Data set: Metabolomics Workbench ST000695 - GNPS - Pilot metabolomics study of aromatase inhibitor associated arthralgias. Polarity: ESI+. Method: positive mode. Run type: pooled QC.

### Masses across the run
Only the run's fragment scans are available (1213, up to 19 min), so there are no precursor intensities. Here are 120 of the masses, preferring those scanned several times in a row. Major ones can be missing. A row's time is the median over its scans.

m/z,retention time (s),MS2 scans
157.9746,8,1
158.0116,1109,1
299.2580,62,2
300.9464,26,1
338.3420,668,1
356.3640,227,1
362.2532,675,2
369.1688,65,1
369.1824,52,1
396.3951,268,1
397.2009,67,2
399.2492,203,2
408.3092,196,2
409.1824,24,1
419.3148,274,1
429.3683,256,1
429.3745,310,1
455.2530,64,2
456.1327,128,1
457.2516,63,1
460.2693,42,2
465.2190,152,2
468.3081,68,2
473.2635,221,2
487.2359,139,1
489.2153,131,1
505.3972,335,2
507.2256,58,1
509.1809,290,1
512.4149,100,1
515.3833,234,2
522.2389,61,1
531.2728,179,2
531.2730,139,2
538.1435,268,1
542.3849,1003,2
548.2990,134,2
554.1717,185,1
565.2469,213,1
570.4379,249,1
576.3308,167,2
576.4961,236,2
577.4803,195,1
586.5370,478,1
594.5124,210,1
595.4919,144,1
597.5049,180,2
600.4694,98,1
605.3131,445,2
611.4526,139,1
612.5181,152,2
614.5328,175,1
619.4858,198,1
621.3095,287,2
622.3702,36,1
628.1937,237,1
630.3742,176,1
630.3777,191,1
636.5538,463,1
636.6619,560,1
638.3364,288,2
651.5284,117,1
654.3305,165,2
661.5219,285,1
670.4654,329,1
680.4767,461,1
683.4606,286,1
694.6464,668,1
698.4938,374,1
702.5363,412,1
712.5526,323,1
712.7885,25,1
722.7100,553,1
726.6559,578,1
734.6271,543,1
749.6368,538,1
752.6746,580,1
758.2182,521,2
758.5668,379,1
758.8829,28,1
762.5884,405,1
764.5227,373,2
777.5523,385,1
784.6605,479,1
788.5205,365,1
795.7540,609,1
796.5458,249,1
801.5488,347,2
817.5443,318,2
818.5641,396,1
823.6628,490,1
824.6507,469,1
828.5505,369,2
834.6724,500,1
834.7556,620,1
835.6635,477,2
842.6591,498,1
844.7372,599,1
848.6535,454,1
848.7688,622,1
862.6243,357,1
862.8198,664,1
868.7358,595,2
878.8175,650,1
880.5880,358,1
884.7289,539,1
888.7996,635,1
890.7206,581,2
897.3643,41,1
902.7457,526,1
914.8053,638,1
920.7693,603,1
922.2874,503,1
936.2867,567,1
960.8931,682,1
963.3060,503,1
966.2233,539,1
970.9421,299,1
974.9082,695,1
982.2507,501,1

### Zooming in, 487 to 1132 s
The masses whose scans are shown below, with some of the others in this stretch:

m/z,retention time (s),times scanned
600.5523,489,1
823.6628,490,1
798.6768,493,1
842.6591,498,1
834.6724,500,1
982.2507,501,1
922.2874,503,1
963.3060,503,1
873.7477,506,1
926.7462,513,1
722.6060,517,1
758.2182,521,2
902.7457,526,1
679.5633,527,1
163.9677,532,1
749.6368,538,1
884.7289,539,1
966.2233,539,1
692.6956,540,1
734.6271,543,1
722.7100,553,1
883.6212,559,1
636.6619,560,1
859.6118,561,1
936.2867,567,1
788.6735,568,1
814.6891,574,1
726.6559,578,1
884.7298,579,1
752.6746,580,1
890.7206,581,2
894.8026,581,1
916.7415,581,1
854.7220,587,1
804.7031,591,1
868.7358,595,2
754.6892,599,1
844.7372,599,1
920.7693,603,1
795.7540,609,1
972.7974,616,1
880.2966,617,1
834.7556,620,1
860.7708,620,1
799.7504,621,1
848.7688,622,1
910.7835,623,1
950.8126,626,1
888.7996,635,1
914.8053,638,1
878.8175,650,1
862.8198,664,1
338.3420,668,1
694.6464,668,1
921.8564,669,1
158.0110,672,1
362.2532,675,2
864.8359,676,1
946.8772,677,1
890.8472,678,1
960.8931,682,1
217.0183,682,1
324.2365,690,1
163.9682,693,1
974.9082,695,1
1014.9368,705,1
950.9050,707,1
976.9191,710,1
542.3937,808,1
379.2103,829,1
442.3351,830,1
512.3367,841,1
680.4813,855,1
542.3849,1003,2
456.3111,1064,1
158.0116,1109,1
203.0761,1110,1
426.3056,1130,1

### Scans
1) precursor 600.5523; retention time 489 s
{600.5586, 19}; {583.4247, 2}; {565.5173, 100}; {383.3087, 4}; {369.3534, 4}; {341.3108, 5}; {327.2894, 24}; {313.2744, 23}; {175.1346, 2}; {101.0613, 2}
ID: The fragments point to diacylglycerol: DG 16:0_17:0, C36H70O5, [M+NH4]+.
Annotated peaks:
313.2744 = C19H37O3+
327.2894 = C20H39O3+
565.5173 = C36H69O4+ (H2O + NH3 lost)
600.5586 = precursor

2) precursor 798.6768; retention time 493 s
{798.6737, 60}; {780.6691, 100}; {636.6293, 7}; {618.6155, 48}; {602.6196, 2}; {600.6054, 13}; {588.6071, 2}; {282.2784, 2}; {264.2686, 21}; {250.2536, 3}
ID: C47H92NO8+ fits the precursor's mass; [M+H]+ of C47H91NO8. Structure not assigned.
Annotated peaks:
264.2686 = C18H34N+
600.6054 = C41H78NO+
618.6155 = C45H78+•
636.6293 = C41H82NO3+
780.6691 = C47H90NO7+ (H2O lost)

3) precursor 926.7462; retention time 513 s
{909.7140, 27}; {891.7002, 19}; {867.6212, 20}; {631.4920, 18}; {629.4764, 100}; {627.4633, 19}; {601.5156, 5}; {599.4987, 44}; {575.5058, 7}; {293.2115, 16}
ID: Ion formula probably C57H100NO8+.
Annotated peaks:
293.2115 = C18H29O3+
575.5058 = C37H67O4+
627.4633 = C39H63O6+
629.4764 = C39H65O6+
631.4920 = C39H67O6+
909.7140 = C57H97O8+ (NH3 lost)

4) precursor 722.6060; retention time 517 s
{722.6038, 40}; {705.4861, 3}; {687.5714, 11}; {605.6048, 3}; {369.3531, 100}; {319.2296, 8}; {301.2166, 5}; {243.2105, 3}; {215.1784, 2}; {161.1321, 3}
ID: [M+NH4]+ of CE 20:4;O2, C47H76O4. (p = 0.92).
Annotated peaks:
301.2166 = C20H29O2+
319.2296 = C20H31O3+
369.3531 = C27H45+
687.5714 = C47H75O3+ (H2O + NH3 lost)
722.6038 = precursor

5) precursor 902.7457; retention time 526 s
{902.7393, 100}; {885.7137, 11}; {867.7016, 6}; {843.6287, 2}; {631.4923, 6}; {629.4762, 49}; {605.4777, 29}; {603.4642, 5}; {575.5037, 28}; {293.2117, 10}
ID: Level 4: C55H100NO8+.
Annotated peaks:
293.2117 = C18H29O3+
575.5037 = C37H67O4+
603.4642 = C37H63O6+
605.4777 = C37H65O6+
629.4762 = C39H65O6+
631.4923 = C39H67O6+
902.7393 = precursor

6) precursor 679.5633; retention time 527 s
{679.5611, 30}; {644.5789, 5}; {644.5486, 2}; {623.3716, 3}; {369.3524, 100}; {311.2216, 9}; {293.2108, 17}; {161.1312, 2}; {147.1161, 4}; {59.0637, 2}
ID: Ion formula C45H75O4+; adduct and structure open. (p = 0.98). Class: Steroids and steroid derivatives.
Annotated peaks:
293.2108 = C18H29O3+
311.2216 = C18H31O4+
369.3524 = C27H45+
679.5611 = precursor

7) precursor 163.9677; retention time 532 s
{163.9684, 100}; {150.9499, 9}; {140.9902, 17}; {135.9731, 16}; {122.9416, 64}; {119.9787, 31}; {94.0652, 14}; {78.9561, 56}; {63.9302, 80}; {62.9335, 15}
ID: Likely inorganic or metal-containing ion. (p = 0.80)

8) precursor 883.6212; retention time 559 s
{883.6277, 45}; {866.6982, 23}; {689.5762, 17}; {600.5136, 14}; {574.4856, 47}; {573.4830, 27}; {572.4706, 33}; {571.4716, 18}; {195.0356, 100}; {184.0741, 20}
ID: Ion formula probably C55H88KO6+. Another ion of the same compound would help confirm this. (p = 0.63).
Annotated peaks:
571.4716 = C37H63O4+
572.4706 = C39H65K+•
573.4830 = C39H66K+
574.4856 = C39H67K+•
600.5136 = C39H68O4+•
689.5762 = C43H77O6+
883.6277 = precursor

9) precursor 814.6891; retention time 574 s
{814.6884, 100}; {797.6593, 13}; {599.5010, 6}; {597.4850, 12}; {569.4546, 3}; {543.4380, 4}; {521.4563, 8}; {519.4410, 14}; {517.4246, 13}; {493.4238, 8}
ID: Ion formula C51H92NO6+; adduct and structure open. (p = 0.97). Class: Glycerolipids.
Annotated peaks:
493.4238 = C31H57O4+
517.4246 = C33H57O4+
519.4410 = C33H59O4+
521.4563 = C33H61O4+
569.4546 = C37H61O4+
597.4850 = C39H65O4+
599.5010 = C39H67O4+
814.6884 = precursor

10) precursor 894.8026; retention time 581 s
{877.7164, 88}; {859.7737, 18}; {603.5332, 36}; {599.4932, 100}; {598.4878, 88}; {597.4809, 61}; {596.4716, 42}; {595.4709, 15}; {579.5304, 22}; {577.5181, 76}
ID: Ion formula probably C55H106NO7+. The selected precursor is its M+2 isotope peak.

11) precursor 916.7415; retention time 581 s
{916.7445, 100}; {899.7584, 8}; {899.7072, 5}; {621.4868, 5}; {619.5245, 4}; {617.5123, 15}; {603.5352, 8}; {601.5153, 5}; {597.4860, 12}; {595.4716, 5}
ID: Ion formula C59H98NO6+; adduct and structure open. (p = 0.97). Class: Glycerolipids.
Annotated peaks:
595.4716 = C39H63O4+
597.4860 = C39H65O4+
603.5352 = C39H71O4+
617.5123 = C39H69O5+
621.4868 = C41H65O4+
916.7445 = precursor

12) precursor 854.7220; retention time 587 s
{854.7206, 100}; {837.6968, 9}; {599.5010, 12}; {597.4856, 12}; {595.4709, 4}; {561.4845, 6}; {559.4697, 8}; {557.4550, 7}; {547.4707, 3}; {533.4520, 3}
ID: triacylglycerol; TG 51:6; C54H92O6; [M+NH4]+. Only the total of carbons and double bonds is known.
Annotated peaks:
547.4707 = C35H63O4+
557.4550 = C36H61O4+
559.4697 = C36H63O4+
595.4709 = C39H63O4+
597.4856 = C39H65O4+
599.5010 = C39H67O4+
837.6968 = C54H93O6+ (NH3 lost)
854.7206 = precursor

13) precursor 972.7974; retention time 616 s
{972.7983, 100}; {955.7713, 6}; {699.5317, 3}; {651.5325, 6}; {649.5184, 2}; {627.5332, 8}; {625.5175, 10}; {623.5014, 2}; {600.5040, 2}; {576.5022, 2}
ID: Ion formula C63H106NO6+; adduct and structure open. (p = 0.99). Class: Glycerolipids.
Annotated peaks:
576.5022 = C36H66NO4+
600.5040 = C38H66NO4+
623.5014 = C41H67O4+
625.5175 = C41H69O4+
627.5332 = C41H71O4+
649.5184 = C43H69O4+
651.5325 = C43H71O4+
699.5317 = C47H71O4+
955.7713 = C63H103O6+ (NH3 lost)
972.7983 = precursor

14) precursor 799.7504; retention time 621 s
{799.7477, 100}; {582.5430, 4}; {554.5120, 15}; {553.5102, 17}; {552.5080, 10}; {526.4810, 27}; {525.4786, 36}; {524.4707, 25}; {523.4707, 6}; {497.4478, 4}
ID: Ion formula probably C48H99N2O6+. Another ion of the same compound would help confirm this. (p = 0.85).
Annotated peaks:
526.4810 = C32H64NO4+
554.5120 = C34H68NO4+
582.5430 = C36H72NO4+
799.7477 = precursor

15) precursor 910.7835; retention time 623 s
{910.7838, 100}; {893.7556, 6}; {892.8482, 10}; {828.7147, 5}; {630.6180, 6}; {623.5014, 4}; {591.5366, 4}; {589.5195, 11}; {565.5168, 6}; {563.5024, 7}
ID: Ion formula C58H104NO6+; adduct and structure open. (p = 0.99). Class: Glycerolipids.
Annotated peaks:
563.5024 = C36H67O4+
565.5168 = C36H69O4+
589.5195 = C38H69O4+
591.5366 = C38H71O4+
623.5014 = C41H67O4+
630.6180 = C42H80NO2+
828.7147 = C52H94NO6+ (C6H10 lost)
893.7556 = C58H101O6+ (NH3 lost)
910.7838 = precursor

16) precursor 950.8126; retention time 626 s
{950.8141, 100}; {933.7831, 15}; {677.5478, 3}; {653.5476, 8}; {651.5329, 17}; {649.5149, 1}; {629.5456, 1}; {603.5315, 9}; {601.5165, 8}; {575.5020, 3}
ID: Ion formula C61H108NO6+; adduct and structure open. (p = 1.00). Class: Glycerolipids.
Annotated peaks:
575.5020 = C37H67O4+
601.5165 = C39H69O4+
651.5329 = C43H71O4+
653.5476 = C43H73O4+
677.5478 = C45H73O4+
950.8141 = precursor

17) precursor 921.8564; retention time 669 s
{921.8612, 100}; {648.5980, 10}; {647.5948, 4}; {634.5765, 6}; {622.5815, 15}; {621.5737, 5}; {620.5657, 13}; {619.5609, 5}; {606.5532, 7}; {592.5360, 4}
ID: Ion formula probably C57H113N2O6+. Another ion of the same compound would help confirm this. (p = 0.89).
Annotated peaks:
592.5360 = C37H70NO4+
619.5609 = C35H75N2O6+
620.5657 = C39H74NO4+
622.5815 = C39H76NO4+
634.5765 = C40H76NO4+
648.5980 = C41H78NO4+
921.8612 = precursor

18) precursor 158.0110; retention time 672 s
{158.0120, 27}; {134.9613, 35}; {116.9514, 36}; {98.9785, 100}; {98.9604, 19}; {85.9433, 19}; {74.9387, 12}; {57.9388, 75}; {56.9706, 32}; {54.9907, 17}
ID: Likely inorganic or metal-containing ion. (p = 0.80)

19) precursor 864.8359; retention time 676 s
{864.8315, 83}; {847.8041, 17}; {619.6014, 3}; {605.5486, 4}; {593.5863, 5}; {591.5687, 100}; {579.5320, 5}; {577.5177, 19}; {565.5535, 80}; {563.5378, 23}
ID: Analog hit: TG O-50:1 | [M+NH4]+ | delta +28.0313 | +C2H4. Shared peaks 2, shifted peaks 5. Formula C55H106O5, [M+NH4]+. Suggests C2H4 more (chain two carbons longer, or two methyls). The formula is firmer than the structure.
Annotated peaks:
563.5378 = C37H71O3+
565.5535 = C37H73O3+
591.5687 = C39H75O3+
593.5863 = C39H77O3+
864.8315 = precursor

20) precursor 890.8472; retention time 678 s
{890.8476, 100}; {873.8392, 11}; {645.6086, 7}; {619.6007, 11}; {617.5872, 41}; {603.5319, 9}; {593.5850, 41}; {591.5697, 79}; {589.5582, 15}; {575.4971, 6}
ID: Level 4: C57H108O5 | [M+NH4]+.
Annotated peaks:
589.5582 = C39H73O3+
591.5697 = C39H75O3+
593.5850 = C39H77O3+
617.5872 = C41H77O3+
619.6007 = C41H79O3+
890.8476 = precursor

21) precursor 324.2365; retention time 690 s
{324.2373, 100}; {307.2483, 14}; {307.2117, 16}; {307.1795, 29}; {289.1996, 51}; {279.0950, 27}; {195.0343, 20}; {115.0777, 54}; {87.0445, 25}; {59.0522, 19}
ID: Losses from the precursor: NH3 to 307.2117, H2O + NH3 to 289.1996. By mass alone: 87.0445 C4H7O2+.

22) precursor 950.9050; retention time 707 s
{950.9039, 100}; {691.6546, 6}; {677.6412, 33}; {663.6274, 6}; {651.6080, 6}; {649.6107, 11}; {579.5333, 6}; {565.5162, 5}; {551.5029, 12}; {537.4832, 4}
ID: Lipid: TG 57:0 (C60H116O6, [M+NH4]+).
Annotated peaks:
551.5029 = C35H67O4+
579.5333 = C37H71O4+
649.6107 = C42H81O4+
663.6274 = C43H83O4+
677.6412 = C44H85O4+
950.9039 = precursor

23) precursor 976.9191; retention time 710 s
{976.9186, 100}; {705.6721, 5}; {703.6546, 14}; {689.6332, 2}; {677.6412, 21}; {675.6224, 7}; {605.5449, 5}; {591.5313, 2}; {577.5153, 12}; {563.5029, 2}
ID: Level 4: C62H122NO6+.
Annotated peaks:
563.5029 = C36H67O4+
675.6224 = C43H81NO4+•
677.6412 = C44H85O4+
689.6332 = C44H83NO4+•
703.6546 = C45H85NO4+•
976.9186 = precursor

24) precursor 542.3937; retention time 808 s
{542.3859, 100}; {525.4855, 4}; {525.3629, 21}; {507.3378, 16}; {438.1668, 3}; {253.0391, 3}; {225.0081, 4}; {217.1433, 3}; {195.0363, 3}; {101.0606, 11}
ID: By mass alone: 101.0606 C5H9O2+.

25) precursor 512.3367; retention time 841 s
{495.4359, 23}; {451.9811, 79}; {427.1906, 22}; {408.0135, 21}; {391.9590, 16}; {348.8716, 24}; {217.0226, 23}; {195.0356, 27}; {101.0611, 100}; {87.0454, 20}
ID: By mass alone: 101.0611 C5H9O2+, 87.0454 C4H7O2+.

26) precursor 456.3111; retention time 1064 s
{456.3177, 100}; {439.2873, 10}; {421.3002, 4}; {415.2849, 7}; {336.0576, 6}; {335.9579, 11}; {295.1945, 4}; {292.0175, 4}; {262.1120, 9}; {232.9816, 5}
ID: Losses from the precursor: NH3 to 439.2873.

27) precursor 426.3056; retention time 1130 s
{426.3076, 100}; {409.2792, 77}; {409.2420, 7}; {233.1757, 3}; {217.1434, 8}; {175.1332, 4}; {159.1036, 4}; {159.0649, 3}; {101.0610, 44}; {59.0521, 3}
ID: Ion formula probably C20H44NO8+. The call may need more than this one scan. (p = 0.58).
Annotated peaks:
101.0610 = C5H9O2+
159.0649 = C7H11O4+
175.1332 = C9H19O3+
217.1434 = C11H21O4+
233.1757 = C12H25O4+
409.2792 = C20H41O8+ (NH3 lost)
426.3076 = precursor

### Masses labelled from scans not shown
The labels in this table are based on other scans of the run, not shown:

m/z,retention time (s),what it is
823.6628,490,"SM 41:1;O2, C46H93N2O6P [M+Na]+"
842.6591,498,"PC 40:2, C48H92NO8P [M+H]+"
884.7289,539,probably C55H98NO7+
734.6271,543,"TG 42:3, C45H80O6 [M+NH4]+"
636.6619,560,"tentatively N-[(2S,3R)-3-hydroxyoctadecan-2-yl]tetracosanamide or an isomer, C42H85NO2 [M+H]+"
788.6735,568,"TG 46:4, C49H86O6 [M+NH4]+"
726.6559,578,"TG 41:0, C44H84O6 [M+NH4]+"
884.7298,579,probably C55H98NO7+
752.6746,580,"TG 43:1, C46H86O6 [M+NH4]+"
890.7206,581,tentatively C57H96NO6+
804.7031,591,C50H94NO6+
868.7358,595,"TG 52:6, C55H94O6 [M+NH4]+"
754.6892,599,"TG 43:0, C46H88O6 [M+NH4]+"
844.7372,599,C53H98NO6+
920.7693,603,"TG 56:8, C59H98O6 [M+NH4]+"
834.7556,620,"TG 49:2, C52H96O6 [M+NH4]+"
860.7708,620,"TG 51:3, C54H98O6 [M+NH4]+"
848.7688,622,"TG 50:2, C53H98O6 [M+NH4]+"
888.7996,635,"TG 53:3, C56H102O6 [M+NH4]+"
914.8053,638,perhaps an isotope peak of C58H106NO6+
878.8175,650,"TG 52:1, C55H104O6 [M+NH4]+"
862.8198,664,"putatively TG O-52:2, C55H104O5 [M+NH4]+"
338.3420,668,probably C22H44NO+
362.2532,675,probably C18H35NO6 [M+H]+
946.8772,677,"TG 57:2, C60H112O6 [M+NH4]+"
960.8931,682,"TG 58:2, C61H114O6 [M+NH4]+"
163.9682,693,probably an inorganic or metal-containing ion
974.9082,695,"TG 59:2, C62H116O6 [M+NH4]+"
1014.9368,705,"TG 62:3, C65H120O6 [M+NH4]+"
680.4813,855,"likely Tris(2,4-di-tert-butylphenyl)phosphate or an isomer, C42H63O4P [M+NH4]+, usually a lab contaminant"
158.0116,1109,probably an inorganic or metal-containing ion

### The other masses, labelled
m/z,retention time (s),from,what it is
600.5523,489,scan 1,"DG 16:0_17:0, C36H70O5 [M+NH4]+"
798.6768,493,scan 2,probably C47H91NO8 [M+H]+
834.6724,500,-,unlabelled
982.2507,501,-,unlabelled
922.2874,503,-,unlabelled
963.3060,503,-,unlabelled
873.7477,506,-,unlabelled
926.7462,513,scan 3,tentatively C57H100NO8+
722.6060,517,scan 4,"CE 20:4;O2, C47H76O4 [M+NH4]+"
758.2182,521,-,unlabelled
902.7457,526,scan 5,C55H100NO8+
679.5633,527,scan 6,C45H75O4+
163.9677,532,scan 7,probably an inorganic or metal-containing ion
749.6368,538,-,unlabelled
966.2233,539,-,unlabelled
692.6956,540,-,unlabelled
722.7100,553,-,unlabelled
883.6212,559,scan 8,tentatively C55H88KO6+
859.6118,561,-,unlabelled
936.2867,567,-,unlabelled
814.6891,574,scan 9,C51H92NO6+
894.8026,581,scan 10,perhaps an isotope peak of C55H106NO7+
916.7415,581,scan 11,C59H98NO6+
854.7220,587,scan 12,"TG 51:6, C54H92O6 [M+NH4]+"
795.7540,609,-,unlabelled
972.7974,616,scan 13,C63H106NO6+
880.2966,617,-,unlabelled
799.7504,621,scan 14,tentatively C48H99N2O6+
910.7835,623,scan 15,C58H104NO6+
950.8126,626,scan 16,C61H108NO6+
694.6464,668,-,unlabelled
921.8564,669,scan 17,tentatively C57H113N2O6+
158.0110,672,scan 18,probably an inorganic or metal-containing ion
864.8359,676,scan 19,probably C55H106O5 [M+NH4]+
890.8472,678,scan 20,probably C57H108O5 [M+NH4]+
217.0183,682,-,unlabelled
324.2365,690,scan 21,unlabelled
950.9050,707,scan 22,"TG 57:0, C60H116O6 [M+NH4]+"
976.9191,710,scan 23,C62H122NO6+
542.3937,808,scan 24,unlabelled
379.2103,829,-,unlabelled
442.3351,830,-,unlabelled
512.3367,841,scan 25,unlabelled
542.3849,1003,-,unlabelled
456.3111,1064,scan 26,unlabelled
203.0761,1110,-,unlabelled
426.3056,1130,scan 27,tentatively C20H44NO8+